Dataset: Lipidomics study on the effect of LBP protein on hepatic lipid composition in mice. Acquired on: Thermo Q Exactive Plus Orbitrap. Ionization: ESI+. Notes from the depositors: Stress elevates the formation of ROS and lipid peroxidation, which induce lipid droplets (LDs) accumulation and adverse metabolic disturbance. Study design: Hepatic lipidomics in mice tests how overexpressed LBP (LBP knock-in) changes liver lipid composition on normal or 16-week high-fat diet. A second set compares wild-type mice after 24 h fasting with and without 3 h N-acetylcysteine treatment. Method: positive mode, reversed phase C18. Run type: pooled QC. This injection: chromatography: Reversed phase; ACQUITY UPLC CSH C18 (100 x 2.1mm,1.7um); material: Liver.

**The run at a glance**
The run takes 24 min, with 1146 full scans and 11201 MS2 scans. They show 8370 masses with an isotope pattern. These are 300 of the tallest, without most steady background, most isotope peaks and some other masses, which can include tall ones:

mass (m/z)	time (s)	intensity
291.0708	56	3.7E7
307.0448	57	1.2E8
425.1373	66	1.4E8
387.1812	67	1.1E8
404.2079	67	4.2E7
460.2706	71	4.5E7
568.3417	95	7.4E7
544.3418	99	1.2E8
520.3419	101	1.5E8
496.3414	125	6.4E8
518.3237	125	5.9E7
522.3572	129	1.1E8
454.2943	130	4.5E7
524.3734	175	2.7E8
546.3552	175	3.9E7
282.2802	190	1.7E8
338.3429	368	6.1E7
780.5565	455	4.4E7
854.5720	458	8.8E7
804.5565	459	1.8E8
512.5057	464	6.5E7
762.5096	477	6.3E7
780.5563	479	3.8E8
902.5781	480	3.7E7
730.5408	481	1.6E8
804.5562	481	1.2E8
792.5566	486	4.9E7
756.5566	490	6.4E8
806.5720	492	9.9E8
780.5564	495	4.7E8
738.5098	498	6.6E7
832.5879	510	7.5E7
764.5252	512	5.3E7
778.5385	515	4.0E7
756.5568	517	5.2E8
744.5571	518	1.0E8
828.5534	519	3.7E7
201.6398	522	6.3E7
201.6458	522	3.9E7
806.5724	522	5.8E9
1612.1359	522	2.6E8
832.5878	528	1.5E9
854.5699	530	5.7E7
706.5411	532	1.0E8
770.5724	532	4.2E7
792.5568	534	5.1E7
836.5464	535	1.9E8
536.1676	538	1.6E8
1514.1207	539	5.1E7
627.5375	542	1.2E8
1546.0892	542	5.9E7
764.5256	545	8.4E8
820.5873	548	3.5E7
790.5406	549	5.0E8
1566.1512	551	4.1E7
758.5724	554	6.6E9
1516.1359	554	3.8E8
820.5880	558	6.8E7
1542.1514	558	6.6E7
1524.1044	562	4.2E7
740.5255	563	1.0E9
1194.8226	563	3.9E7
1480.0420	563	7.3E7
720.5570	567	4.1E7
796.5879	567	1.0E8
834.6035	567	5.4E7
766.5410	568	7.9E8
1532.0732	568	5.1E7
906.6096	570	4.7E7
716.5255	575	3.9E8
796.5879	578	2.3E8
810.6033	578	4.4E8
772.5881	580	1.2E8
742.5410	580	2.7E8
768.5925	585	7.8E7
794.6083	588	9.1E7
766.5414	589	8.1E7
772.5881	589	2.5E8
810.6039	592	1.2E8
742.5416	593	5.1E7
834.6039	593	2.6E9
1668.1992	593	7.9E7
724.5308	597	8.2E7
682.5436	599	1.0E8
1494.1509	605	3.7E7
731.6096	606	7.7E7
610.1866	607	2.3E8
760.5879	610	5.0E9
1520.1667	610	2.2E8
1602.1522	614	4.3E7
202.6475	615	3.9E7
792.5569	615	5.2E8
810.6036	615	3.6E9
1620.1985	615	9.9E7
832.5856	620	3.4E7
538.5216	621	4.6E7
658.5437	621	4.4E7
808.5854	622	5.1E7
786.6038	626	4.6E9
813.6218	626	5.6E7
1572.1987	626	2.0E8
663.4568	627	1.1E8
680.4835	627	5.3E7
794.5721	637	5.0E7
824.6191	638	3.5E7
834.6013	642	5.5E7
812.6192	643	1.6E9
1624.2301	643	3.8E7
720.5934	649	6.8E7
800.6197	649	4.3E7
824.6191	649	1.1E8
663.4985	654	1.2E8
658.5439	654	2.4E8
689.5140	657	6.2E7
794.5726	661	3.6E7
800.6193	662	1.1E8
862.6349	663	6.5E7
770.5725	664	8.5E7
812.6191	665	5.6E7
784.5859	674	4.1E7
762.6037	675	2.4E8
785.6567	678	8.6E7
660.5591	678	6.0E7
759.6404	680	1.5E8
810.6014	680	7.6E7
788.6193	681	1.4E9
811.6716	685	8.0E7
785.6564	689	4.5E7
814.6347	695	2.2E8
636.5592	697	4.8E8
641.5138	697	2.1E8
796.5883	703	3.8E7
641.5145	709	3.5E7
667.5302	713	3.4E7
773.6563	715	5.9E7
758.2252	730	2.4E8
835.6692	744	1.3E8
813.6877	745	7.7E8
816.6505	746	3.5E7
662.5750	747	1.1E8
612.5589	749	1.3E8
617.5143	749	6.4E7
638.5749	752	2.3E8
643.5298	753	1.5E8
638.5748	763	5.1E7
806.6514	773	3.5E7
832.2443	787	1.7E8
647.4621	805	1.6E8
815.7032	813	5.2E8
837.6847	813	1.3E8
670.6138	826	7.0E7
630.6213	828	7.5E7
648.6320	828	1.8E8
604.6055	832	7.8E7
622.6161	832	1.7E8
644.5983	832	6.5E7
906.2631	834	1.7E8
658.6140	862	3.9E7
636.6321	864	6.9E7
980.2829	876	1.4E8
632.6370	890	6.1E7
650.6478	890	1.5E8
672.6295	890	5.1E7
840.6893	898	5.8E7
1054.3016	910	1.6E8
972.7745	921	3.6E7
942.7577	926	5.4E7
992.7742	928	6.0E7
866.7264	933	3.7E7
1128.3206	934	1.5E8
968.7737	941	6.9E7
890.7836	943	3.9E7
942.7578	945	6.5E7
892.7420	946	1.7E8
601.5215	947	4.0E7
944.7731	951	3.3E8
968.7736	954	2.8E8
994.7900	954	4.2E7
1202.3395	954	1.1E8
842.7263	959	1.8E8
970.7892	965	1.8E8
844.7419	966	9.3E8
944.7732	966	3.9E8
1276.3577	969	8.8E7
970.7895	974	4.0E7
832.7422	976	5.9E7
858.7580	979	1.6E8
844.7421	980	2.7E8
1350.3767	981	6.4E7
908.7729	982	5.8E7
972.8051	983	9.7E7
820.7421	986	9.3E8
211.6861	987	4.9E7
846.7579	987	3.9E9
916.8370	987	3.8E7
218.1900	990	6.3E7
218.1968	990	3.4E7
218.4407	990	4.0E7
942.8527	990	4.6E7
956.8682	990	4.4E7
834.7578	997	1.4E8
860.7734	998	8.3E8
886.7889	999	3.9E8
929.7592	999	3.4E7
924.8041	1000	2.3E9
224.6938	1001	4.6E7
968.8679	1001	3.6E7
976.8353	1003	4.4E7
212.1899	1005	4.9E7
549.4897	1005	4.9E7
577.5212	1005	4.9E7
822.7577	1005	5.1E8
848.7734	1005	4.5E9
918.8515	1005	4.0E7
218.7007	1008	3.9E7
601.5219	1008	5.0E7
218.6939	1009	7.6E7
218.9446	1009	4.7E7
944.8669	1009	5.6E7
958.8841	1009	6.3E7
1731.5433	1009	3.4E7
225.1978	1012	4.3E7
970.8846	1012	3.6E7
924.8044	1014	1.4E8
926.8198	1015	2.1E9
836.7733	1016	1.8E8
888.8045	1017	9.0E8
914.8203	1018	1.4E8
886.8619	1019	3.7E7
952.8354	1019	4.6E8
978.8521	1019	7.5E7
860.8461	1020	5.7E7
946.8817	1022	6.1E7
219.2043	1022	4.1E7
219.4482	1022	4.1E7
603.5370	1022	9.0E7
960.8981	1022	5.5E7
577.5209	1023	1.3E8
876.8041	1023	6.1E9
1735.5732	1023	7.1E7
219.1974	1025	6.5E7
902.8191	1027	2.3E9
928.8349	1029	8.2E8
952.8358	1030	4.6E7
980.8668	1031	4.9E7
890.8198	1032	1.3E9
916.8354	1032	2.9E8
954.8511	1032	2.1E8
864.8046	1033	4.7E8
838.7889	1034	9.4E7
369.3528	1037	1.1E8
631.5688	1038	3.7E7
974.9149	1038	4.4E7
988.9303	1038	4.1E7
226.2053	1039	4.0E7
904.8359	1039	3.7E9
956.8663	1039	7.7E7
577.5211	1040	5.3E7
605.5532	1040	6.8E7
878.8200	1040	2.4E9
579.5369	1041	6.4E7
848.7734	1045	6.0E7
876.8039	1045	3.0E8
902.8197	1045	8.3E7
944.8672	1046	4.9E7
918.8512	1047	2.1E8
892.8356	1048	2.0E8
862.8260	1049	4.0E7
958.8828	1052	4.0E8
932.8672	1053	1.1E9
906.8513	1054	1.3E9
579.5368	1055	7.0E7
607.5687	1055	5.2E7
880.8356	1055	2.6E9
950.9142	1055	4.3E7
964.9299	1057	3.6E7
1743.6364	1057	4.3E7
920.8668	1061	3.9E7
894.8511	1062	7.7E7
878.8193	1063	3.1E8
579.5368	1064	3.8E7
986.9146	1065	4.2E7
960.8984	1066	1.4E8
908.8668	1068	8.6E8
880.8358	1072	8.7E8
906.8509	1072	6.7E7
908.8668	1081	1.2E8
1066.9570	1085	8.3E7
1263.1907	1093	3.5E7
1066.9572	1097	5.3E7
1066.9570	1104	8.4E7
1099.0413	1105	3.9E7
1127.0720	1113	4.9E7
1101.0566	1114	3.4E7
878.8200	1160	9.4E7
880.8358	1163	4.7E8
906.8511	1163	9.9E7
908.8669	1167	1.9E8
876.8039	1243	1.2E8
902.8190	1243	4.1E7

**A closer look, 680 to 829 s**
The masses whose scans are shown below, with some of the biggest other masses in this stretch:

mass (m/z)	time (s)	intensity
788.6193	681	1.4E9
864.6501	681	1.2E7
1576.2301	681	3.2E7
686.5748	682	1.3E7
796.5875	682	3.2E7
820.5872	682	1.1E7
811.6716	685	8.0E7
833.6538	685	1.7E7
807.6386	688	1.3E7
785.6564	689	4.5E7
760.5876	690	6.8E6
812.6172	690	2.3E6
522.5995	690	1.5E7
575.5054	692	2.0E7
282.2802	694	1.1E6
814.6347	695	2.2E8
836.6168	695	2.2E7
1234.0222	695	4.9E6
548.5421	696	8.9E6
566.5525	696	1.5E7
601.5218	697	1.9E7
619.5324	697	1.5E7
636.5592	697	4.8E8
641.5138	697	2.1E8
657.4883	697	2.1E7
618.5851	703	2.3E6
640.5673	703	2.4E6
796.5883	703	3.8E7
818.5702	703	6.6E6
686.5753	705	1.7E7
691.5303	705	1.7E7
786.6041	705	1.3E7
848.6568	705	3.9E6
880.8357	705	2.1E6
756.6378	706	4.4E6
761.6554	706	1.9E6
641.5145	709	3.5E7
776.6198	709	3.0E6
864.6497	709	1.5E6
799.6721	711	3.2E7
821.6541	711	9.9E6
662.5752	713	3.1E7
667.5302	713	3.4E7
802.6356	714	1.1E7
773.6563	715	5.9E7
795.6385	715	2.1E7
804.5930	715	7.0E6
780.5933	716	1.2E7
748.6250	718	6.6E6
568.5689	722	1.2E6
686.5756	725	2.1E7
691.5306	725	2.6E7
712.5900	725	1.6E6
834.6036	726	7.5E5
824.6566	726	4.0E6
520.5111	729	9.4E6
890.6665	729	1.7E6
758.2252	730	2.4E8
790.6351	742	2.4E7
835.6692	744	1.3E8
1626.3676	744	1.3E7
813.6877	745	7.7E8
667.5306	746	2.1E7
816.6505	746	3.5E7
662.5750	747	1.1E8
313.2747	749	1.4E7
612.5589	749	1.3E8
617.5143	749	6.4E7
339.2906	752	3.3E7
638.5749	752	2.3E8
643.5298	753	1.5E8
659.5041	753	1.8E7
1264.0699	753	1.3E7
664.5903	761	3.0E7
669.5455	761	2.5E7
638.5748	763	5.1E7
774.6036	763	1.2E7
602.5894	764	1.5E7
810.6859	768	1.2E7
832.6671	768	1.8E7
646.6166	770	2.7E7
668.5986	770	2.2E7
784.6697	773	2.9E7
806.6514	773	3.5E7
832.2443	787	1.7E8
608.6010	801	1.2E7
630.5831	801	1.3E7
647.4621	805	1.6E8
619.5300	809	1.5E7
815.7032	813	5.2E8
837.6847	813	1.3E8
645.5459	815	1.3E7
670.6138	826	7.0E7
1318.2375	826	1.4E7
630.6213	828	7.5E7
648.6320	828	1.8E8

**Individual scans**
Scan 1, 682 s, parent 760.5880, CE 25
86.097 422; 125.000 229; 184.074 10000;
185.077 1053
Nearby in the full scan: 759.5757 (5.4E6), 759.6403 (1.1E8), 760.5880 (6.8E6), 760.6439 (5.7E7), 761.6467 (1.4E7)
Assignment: C42H83NO8P+; most likely C42H82NO8P as [M+H]+. No structure assigned. Likely class: Glycerophospholipids.

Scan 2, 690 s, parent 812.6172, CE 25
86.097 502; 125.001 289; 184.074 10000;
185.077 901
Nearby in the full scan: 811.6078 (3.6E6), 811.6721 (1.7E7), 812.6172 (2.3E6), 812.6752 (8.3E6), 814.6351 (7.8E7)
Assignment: C46H87NO8P+; most likely C46H86NO8P as [M+H]+. No structure assigned. Likely class: Glycerophospholipids. The spectrum may be mixed.

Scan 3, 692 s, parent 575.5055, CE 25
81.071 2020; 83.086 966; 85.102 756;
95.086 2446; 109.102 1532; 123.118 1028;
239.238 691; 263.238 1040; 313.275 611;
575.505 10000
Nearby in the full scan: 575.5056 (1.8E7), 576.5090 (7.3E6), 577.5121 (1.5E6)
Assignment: C37H67O4+; most likely C37H68O5 as [M+H-H2O]+. No structure assigned.

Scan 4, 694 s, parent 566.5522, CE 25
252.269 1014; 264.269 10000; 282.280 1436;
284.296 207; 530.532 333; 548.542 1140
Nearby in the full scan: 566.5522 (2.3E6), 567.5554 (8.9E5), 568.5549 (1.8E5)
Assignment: Cer 18:1;O2/18:0, C36H71NO3, [M+H]+; ceramide by its class-specific fragments.

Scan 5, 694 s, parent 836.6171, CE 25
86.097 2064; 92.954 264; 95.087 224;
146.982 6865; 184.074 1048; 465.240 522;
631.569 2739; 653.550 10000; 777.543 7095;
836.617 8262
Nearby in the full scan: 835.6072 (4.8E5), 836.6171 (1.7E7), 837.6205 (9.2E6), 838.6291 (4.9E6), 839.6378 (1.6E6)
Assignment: Lipid PC 38:2 (C46H88NO8P, [M+Na]+); chains and positions are not fixed. This ion alone may not settle the call.

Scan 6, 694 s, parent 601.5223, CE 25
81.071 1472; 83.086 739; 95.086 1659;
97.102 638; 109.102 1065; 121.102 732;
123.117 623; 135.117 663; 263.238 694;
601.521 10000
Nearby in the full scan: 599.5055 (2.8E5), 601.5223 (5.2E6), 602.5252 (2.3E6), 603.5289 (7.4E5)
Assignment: C39H69O4+; most likely C39H70O5 as [M+H-H2O]+. No structure assigned.

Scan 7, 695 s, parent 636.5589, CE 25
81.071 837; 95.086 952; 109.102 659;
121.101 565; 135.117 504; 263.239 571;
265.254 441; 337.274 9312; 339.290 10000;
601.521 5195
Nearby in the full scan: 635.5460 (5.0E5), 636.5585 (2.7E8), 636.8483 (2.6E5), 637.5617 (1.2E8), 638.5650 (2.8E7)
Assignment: Lipid: DG 18:1_18:2 (C39H70O5, [M+NH4]+).

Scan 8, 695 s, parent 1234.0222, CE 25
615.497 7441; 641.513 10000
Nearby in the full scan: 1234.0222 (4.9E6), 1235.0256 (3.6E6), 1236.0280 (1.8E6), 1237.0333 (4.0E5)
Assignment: Ion formula probably C78H137O10+. This ion alone may not settle the call. Much of the strong signal is not assigned to this ion.

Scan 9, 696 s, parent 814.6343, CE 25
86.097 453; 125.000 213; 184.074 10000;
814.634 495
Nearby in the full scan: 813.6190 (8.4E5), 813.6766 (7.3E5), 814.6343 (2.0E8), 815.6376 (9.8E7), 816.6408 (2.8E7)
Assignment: Appears at about the same time as scan 5, and the two masses fit one molecule, C46H88NO8P, as [M+Na]+ there and [M+H]+ here. The ion is then C46H89NO8P+.

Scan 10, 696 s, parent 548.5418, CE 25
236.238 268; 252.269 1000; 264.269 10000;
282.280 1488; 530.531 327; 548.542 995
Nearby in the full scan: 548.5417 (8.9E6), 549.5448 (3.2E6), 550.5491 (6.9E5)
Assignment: Elutes with scan 4, and the two masses fit one molecule, C36H71NO3, as [M+H]+ there and [M+H-H2O]+ here. Fragments are those of a ceramide. Mass fits Cer 18:1;O2/18:0, C36H71NO3, as [M+H-H2O]+.

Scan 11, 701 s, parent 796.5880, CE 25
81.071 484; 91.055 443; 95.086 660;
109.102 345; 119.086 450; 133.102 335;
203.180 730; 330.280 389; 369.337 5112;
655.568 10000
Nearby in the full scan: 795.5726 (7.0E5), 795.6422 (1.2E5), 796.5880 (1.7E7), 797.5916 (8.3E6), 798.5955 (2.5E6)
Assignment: PE 40:4, C45H82NO8P, [M+H]+; phosphatidylethanolamine by its class-specific fragments.

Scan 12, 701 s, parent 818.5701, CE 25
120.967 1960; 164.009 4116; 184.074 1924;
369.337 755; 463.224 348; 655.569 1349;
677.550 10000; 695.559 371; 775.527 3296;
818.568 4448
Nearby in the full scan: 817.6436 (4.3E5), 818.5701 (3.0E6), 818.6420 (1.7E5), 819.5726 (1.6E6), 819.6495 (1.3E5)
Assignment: Composition C45H82NNaO8P+; not identified further.

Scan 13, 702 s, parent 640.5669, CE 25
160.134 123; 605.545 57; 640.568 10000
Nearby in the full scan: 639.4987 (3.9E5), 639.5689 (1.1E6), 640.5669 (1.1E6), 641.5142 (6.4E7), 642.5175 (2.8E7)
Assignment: Probably Cer 40:3;O2, C40H75NO3, as [M+Na]+. This ion alone may not settle the call.

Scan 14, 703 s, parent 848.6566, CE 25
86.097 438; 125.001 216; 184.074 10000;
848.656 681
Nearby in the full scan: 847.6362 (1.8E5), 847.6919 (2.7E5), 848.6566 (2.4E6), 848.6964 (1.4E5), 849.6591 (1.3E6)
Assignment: Lipid: PC O-42:6 (C50H90NO7P, [M+H]+).

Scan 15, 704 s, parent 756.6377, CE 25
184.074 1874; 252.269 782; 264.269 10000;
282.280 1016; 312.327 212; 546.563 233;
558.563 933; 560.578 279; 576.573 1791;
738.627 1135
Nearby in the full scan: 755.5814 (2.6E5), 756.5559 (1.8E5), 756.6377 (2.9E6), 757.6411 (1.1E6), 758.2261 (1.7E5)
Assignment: HexCer 18:1;O2/20:0, C44H85NO8, [M+H]+; hexosylceramide by its class-specific fragments.

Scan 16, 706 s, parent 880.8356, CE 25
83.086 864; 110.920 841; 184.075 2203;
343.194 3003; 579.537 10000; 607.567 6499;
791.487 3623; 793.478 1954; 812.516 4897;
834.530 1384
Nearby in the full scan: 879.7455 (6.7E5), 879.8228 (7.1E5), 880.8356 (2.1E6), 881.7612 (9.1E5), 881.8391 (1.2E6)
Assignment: Lipid: TG 52:0 (C55H106O6, [M+NH4]+). Only the total of carbons and double bonds is known.

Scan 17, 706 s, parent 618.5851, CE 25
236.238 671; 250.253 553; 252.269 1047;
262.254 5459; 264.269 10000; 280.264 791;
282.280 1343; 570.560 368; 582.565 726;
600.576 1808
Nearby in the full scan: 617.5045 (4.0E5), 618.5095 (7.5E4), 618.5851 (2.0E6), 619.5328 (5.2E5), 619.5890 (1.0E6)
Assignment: Elutes with scan 13, and the two masses fit one molecule, C40H75NO3, as [M+Na]+ there and [M+H]+ here. Lipid: Cer 40:3;O2 (C40H75NO3, [M+H]+).

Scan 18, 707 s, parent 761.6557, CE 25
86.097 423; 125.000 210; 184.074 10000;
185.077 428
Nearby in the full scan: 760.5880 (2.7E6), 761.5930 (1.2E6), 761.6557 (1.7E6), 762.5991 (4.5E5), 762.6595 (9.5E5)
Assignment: C43H90N2O6P+; most likely C43H89N2O6P as [M+H]+. No structure assigned.

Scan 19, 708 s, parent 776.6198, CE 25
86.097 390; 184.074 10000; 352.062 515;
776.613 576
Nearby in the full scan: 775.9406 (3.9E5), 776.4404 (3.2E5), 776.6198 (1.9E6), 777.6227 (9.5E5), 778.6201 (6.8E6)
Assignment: Lipid PC 35:0 (C43H86NO8P, [M+H]+); chains and positions are not fixed.

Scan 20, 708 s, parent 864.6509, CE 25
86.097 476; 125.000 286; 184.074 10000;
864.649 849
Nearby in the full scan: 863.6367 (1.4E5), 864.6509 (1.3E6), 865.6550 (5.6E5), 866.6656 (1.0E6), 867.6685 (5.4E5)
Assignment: C50H91NO8P+; most likely C50H90NO8P as [M+H]+. No structure assigned.

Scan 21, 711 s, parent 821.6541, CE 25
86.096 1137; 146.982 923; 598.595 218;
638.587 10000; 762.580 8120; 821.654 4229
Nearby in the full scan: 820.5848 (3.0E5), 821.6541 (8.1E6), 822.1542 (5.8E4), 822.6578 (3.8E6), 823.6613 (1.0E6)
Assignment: C46H91N2NaO6P+; most likely C46H91N2O6P as [M+Na]+. No structure assigned. Likely class: Sphingolipids.

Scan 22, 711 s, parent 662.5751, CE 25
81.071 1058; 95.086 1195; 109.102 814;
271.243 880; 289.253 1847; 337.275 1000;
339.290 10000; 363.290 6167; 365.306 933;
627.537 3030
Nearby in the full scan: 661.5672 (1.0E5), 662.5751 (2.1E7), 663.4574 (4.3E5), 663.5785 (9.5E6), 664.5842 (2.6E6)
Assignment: diacylglycerol; DG 18:1_20:3; C41H72O5; [M+NH4]+.

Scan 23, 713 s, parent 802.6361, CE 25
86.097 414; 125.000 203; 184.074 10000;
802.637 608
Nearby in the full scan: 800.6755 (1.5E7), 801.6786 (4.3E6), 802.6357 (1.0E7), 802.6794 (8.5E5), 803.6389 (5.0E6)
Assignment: Lipid: PC 37:1 (C45H88NO8P, [M+H]+).

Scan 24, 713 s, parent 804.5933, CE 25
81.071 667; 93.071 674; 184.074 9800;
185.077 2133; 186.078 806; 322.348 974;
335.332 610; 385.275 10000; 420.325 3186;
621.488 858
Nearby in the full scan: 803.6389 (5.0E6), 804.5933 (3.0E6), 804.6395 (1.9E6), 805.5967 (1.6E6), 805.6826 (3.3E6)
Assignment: Composition C47H83NO7P+; not identified further.

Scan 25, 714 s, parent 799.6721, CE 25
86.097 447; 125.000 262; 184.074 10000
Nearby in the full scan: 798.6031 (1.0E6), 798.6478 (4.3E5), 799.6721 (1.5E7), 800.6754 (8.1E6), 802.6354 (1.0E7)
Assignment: Elutes with scan 21, and the two masses fit one molecule, C46H91N2O6P, as [M+Na]+ there and [M+H]+ here. Lipid SM 41:2;O2 (C46H91N2O6P, [M+H]+); chains and positions are not fixed.

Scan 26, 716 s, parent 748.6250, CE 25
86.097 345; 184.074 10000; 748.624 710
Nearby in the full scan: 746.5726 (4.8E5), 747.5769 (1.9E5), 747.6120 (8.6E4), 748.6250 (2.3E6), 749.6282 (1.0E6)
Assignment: Lipid PC O-34:0 (C42H86NO7P, [M+H]+); chains and positions are not fixed.

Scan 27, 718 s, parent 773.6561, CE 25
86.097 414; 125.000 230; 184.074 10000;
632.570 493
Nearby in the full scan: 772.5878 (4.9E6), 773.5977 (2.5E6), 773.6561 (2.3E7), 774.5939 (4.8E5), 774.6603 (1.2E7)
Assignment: Lipid SM 39:1;O2 (C44H89N2O6P, [M+H]+); chains and positions are not fixed.

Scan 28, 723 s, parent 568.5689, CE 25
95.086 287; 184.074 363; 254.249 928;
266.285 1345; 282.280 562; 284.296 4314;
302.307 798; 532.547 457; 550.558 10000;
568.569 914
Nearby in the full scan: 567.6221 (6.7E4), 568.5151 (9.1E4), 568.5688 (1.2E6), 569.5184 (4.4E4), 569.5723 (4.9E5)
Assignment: Cer 36:0;O2, C36H73NO3, [M+H]+ (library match).

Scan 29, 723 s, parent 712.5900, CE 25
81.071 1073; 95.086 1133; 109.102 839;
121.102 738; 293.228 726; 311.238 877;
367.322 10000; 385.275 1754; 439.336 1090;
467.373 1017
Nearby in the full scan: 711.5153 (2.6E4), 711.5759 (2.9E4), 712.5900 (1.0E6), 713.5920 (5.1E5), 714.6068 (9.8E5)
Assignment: [M+NH4]+ of DG 20:1_22:6, C45H74O5 (rule-based lipid annotation). Chain lengths come from the fragments; sn-positions and double-bond positions are open.

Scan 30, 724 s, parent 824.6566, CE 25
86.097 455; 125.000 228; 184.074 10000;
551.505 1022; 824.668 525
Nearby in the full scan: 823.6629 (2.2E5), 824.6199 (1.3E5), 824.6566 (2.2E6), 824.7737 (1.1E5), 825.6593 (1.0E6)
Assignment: Level 3: PC O-40:4 | C48H90NO7P | [M+H]+.

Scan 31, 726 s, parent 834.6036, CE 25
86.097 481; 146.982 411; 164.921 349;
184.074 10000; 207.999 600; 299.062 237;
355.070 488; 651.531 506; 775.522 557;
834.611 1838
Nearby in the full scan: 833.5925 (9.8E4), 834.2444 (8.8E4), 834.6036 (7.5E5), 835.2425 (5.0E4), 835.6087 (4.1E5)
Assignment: Lipid PC 40:6 (C48H84NO8P, [M+H]+); chains and positions are not fixed.

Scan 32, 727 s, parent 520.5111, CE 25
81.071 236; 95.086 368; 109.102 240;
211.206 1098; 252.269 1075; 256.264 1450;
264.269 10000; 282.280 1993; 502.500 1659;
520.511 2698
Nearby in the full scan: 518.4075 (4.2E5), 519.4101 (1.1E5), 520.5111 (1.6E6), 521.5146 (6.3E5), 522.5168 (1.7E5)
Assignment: ceramide; Cer 18:1;O2/16:0; C34H67NO3; [M+H-H2O]+.

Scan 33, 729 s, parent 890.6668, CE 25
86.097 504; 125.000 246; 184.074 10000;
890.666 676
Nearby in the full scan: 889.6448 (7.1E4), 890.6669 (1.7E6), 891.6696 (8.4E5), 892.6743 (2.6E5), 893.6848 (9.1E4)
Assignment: Lipid PC 44:6 (C52H92NO8P, [M+H]+); chains and positions are not fixed.

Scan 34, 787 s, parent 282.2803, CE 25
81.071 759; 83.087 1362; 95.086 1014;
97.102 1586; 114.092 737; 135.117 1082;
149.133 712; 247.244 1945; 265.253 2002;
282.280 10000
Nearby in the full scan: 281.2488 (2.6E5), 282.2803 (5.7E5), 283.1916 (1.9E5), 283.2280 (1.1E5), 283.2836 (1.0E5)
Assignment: Composition C18H36NO+; not identified further.

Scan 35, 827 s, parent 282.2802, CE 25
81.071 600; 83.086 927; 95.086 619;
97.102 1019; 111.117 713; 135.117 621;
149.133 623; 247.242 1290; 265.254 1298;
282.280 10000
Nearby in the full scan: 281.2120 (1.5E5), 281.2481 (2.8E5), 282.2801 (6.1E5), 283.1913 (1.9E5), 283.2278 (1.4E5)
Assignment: Composition C18H36NO+; not identified further. Likely class: Fatty Acyls.

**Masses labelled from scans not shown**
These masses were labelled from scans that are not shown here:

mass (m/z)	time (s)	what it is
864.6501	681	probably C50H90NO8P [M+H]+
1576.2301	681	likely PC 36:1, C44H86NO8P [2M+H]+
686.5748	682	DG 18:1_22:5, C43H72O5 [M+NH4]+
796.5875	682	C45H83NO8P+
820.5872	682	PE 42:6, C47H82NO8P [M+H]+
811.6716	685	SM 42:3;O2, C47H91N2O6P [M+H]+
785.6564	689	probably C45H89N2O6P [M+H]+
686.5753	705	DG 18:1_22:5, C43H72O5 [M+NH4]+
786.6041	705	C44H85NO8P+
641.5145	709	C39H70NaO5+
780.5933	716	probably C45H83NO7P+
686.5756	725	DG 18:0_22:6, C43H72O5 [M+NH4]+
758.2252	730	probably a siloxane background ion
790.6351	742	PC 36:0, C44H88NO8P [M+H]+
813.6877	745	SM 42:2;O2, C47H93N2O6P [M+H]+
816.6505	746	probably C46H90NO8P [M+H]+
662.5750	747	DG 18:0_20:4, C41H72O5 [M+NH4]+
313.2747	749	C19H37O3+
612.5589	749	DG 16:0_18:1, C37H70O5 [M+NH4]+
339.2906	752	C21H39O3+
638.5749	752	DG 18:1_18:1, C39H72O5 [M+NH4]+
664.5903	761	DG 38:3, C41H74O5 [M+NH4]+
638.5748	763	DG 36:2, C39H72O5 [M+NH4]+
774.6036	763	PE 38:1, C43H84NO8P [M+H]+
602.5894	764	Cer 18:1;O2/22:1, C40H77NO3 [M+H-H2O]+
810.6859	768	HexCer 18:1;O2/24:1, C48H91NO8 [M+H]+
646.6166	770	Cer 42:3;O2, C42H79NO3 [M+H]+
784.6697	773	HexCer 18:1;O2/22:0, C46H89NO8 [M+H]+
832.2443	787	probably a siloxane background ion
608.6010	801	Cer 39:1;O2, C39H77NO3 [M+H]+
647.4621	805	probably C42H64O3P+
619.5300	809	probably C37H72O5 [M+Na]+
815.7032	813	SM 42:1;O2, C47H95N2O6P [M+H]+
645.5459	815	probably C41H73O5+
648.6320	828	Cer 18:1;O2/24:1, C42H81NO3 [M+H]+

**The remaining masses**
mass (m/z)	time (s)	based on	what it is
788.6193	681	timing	probably [M+H]+ of the molecule that gives 1576.2301 (likely PC 36:1)
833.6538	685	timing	probably [M+Na]+ of the molecule that gives 811.6716 (SM 42:3;O2)
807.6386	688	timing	probably [M+Na]+ of the molecule that gives 785.6564 (C45H89N2O6P)
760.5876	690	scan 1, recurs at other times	probably C42H82NO8P [M+H]+ (perhaps background, or a peak's tail)
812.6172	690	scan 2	probably C46H86NO8P [M+H]+ (the spectrum may be mixed)
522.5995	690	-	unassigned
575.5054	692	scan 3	probably C37H68O5 [M+H-H2O]+
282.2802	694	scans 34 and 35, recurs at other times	C18H36NO+ (perhaps background, or a peak's tail)
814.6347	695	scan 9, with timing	probably [M+H]+ of the molecule that gives 836.6168 (likely PC 38:2)
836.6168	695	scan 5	likely PC 38:2, C46H88NO8P [M+Na]+
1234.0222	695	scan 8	tentatively C78H137O10+ (the spectrum may be mixed)
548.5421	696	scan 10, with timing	probably [M+H-H2O]+ of the molecule that gives 566.5525 (Cer 18:1;O2/18:0)
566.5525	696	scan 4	Cer 18:1;O2/18:0, C36H71NO3 [M+H]+
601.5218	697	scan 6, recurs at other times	probably C39H70O5 [M+H-H2O]+ (perhaps background, or a peak's tail)
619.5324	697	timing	probably [M+H]+ of the molecule that gives 636.5592 (DG 18:1_18:2)
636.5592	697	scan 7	DG 18:1_18:2, C39H70O5 [M+NH4]+
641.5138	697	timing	probably [M+Na]+ of the molecule that gives 636.5592 (DG 18:1_18:2)
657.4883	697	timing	probably [M+K]+ of the molecule that gives 636.5592 (DG 18:1_18:2)
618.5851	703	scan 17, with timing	probably [M+H]+ of the molecule that gives 640.5673 (likely Cer 40:3;O2)
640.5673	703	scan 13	likely Cer 40:3;O2, C40H75NO3 [M+Na]+
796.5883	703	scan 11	PE 40:4, C45H82NO8P [M+H]+
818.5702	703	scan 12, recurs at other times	C45H82NNaO8P+ (perhaps background, or a peak's tail)
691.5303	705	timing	probably [M+Na]+ of the molecule that gives 686.5753 (DG 18:1_22:5)
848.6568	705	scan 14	PC O-42:6, C50H90NO7P [M+H]+
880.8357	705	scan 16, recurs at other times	TG 52:0, C55H106O6 [M+NH4]+ (perhaps background, or a peak's tail)
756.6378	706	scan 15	HexCer 18:1;O2/20:0, C44H85NO8 [M+H]+
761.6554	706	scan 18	probably C43H89N2O6P [M+H]+
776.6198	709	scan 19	PC 35:0, C43H86NO8P [M+H]+
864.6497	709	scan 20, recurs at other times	probably C50H90NO8P [M+H]+ (perhaps background, or a peak's tail)
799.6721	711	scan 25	SM 41:2;O2, C46H91N2O6P [M+H]+
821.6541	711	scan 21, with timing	probably [M+Na]+ of the molecule that gives 799.6721 (SM 41:2;O2)
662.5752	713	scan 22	DG 18:1_20:3, C41H72O5 [M+NH4]+
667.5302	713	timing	probably [M+Na]+ of the molecule that gives 662.5752 (DG 18:1_20:3)
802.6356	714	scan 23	PC 37:1, C45H88NO8P [M+H]+
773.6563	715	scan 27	SM 39:1;O2, C44H89N2O6P [M+H]+
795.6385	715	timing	probably [M+Na]+ of the molecule that gives 773.6563 (SM 39:1;O2)
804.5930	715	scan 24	C47H83NO7P+
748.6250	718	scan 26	PC O-34:0, C42H86NO7P [M+H]+
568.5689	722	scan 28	putatively Cer 36:0;O2, C36H73NO3 [M+H]+
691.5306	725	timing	probably [M+Na]+ of the molecule that gives 686.5756 (DG 18:0_22:6)
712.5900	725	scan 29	DG 20:1_22:6, C45H74O5 [M+NH4]+
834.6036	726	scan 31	PC 40:6, C48H84NO8P [M+H]+
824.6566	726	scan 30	PC O-40:4, C48H90NO7P [M+H]+
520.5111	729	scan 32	Cer 18:1;O2/16:0, C34H67NO3 [M+H-H2O]+
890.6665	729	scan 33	PC 44:6, C52H92NO8P [M+H]+
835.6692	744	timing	probably [M+Na]+ of the molecule that gives 813.6877 (SM 42:2;O2)
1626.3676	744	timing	probably [2M+H]+ of the molecule that gives 813.6877 (SM 42:2;O2)
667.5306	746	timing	probably [M+Na]+ of the molecule that gives 662.5750 (DG 18:0_20:4)
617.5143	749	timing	probably [M+Na]+ of the molecule that gives 612.5589 (DG 16:0_18:1)
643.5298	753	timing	probably [M+Na]+ of the molecule that gives 638.5749 (DG 18:1_18:1)
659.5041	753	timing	probably [M+K]+ of the molecule that gives 638.5749 (DG 18:1_18:1)
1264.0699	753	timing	probably [2M+Na]+ of the molecule that gives 638.5749 (DG 18:1_18:1)
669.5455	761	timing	probably [M+Na]+ of the molecule that gives 664.5903 (DG 38:3)
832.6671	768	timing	probably [M+Na]+ of the molecule that gives 810.6859 (HexCer 18:1;O2/24:1)
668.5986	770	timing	probably [M+Na]+ of the molecule that gives 646.6166 (Cer 42:3;O2)
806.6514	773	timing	probably [M+Na]+ of the molecule that gives 784.6697 (HexCer 18:1;O2/22:0)
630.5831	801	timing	probably [M+Na]+ of the molecule that gives 608.6010 (Cer 39:1;O2)
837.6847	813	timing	probably [M+Na]+ of the molecule that gives 815.7032 (SM 42:1;O2)
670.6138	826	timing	probably [M+Na]+ of the molecule that gives 648.6320 (Cer 18:1;O2/24:1)
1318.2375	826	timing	probably [2M+Na]+ of the molecule that gives 648.6320 (Cer 18:1;O2/24:1)
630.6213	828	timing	probably [M+H-H2O]+ of the molecule that gives 648.6320 (Cer 18:1;O2/24:1)

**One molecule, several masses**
- At 681 s, 2 masses probably come from one molecule, likely PC 36:1 (C44H86NO8P): 1576.2301 [2M+H]+ and 788.6193 [M+H]+.
- At 685 s, 2 masses probably come from one molecule, SM 42:3;O2 (C47H91N2O6P): 811.6716 [M+H]+ and 833.6538 [M+Na]+.
- At 689 s, 2 masses probably come from one molecule, C45H89N2O6P: 785.6564 [M+H]+ and 807.6386 [M+Na]+.
- At 695 s, 2 masses probably come from one molecule, likely PC 38:2 (C46H88NO8P): 836.6168 [M+Na]+ and 814.6347 [M+H]+.
- At 696 s, 2 masses probably come from one molecule, Cer 18:1;O2/18:0 (C36H71NO3): 566.5525 [M+H]+ and 548.5421 [M+H-H2O]+.
- At 697 s, 4 masses probably come from one molecule, DG 18:1_18:2 (C39H70O5): 636.5592 [M+NH4]+, 619.5324 [M+H]+, 641.5138 [M+Na]+ and 657.4883 [M+K]+.
- At 703 s, 2 masses probably come from one molecule, likely Cer 40:3;O2 (C40H75NO3): 640.5673 [M+Na]+ and 618.5851 [M+H]+.
- At 705 s, 2 masses probably come from one molecule, DG 18:1_22:5 (C43H72O5): 686.5753 [M+NH4]+ and 691.5303 [M+Na]+.
- At 711 s, 2 masses probably come from one molecule, SM 41:2;O2 (C46H91N2O6P): 799.6721 [M+H]+ and 821.6541 [M+Na]+.
- At 713 s, 2 masses probably come from one molecule, DG 18:1_20:3 (C41H72O5): 662.5752 [M+NH4]+ and 667.5302 [M+Na]+.
- At 715 s, 2 masses probably come from one molecule, SM 39:1;O2 (C44H89N2O6P): 773.6563 [M+H]+ and 795.6385 [M+Na]+.
- At 725 s, 2 masses probably come from one molecule, DG 18:0_22:6 (C43H72O5): 686.5756 [M+NH4]+ and 691.5306 [M+Na]+.
- At 745 s, 3 masses probably come from one molecule, SM 42:2;O2 (C47H93N2O6P): 813.6877 [M+H]+, 835.6692 [M+Na]+ and 1626.3676 [2M+H]+.
- At 747 s, 2 masses probably come from one molecule, DG 18:0_20:4 (C41H72O5): 662.5750 [M+NH4]+ and 667.5306 [M+Na]+.
- At 749 s, 2 masses probably come from one molecule, DG 16:0_18:1 (C37H70O5): 612.5589 [M+NH4]+ and 617.5143 [M+Na]+.
- At 752 s, 4 masses probably come from one molecule, DG 18:1_18:1 (C39H72O5): 638.5749 [M+NH4]+, 643.5298 [M+Na]+, 659.5041 [M+K]+ and 1264.0699 [2M+Na]+.
- At 761 s, 2 masses probably come from one molecule, DG 38:3 (C41H74O5): 664.5903 [M+NH4]+ and 669.5455 [M+Na]+.
- At 768 s, 2 masses probably come from one molecule, HexCer 18:1;O2/24:1 (C48H91NO8): 810.6859 [M+H]+ and 832.6671 [M+Na]+.
- At 770 s, 2 masses probably come from one molecule, Cer 42:3;O2 (C42H79NO3): 646.6166 [M+H]+ and 668.5986 [M+Na]+.
- At 773 s, 2 masses probably come from one molecule, HexCer 18:1;O2/22:0 (C46H89NO8): 784.6697 [M+H]+ and 806.6514 [M+Na]+.
- At 801 s, 2 masses probably come from one molecule, Cer 39:1;O2 (C39H77NO3): 608.6010 [M+H]+ and 630.5831 [M+Na]+.
- At 813 s, 2 masses probably come from one molecule, SM 42:1;O2 (C47H95N2O6P): 815.7032 [M+H]+ and 837.6847 [M+Na]+.
- At 828 s, 4 masses probably come from one molecule, Cer 18:1;O2/24:1 (C42H81NO3): 648.6320 [M+H]+, 670.6138 [M+Na]+, 630.6213 [M+H-H2O]+ and 1318.2375 [2M+Na]+.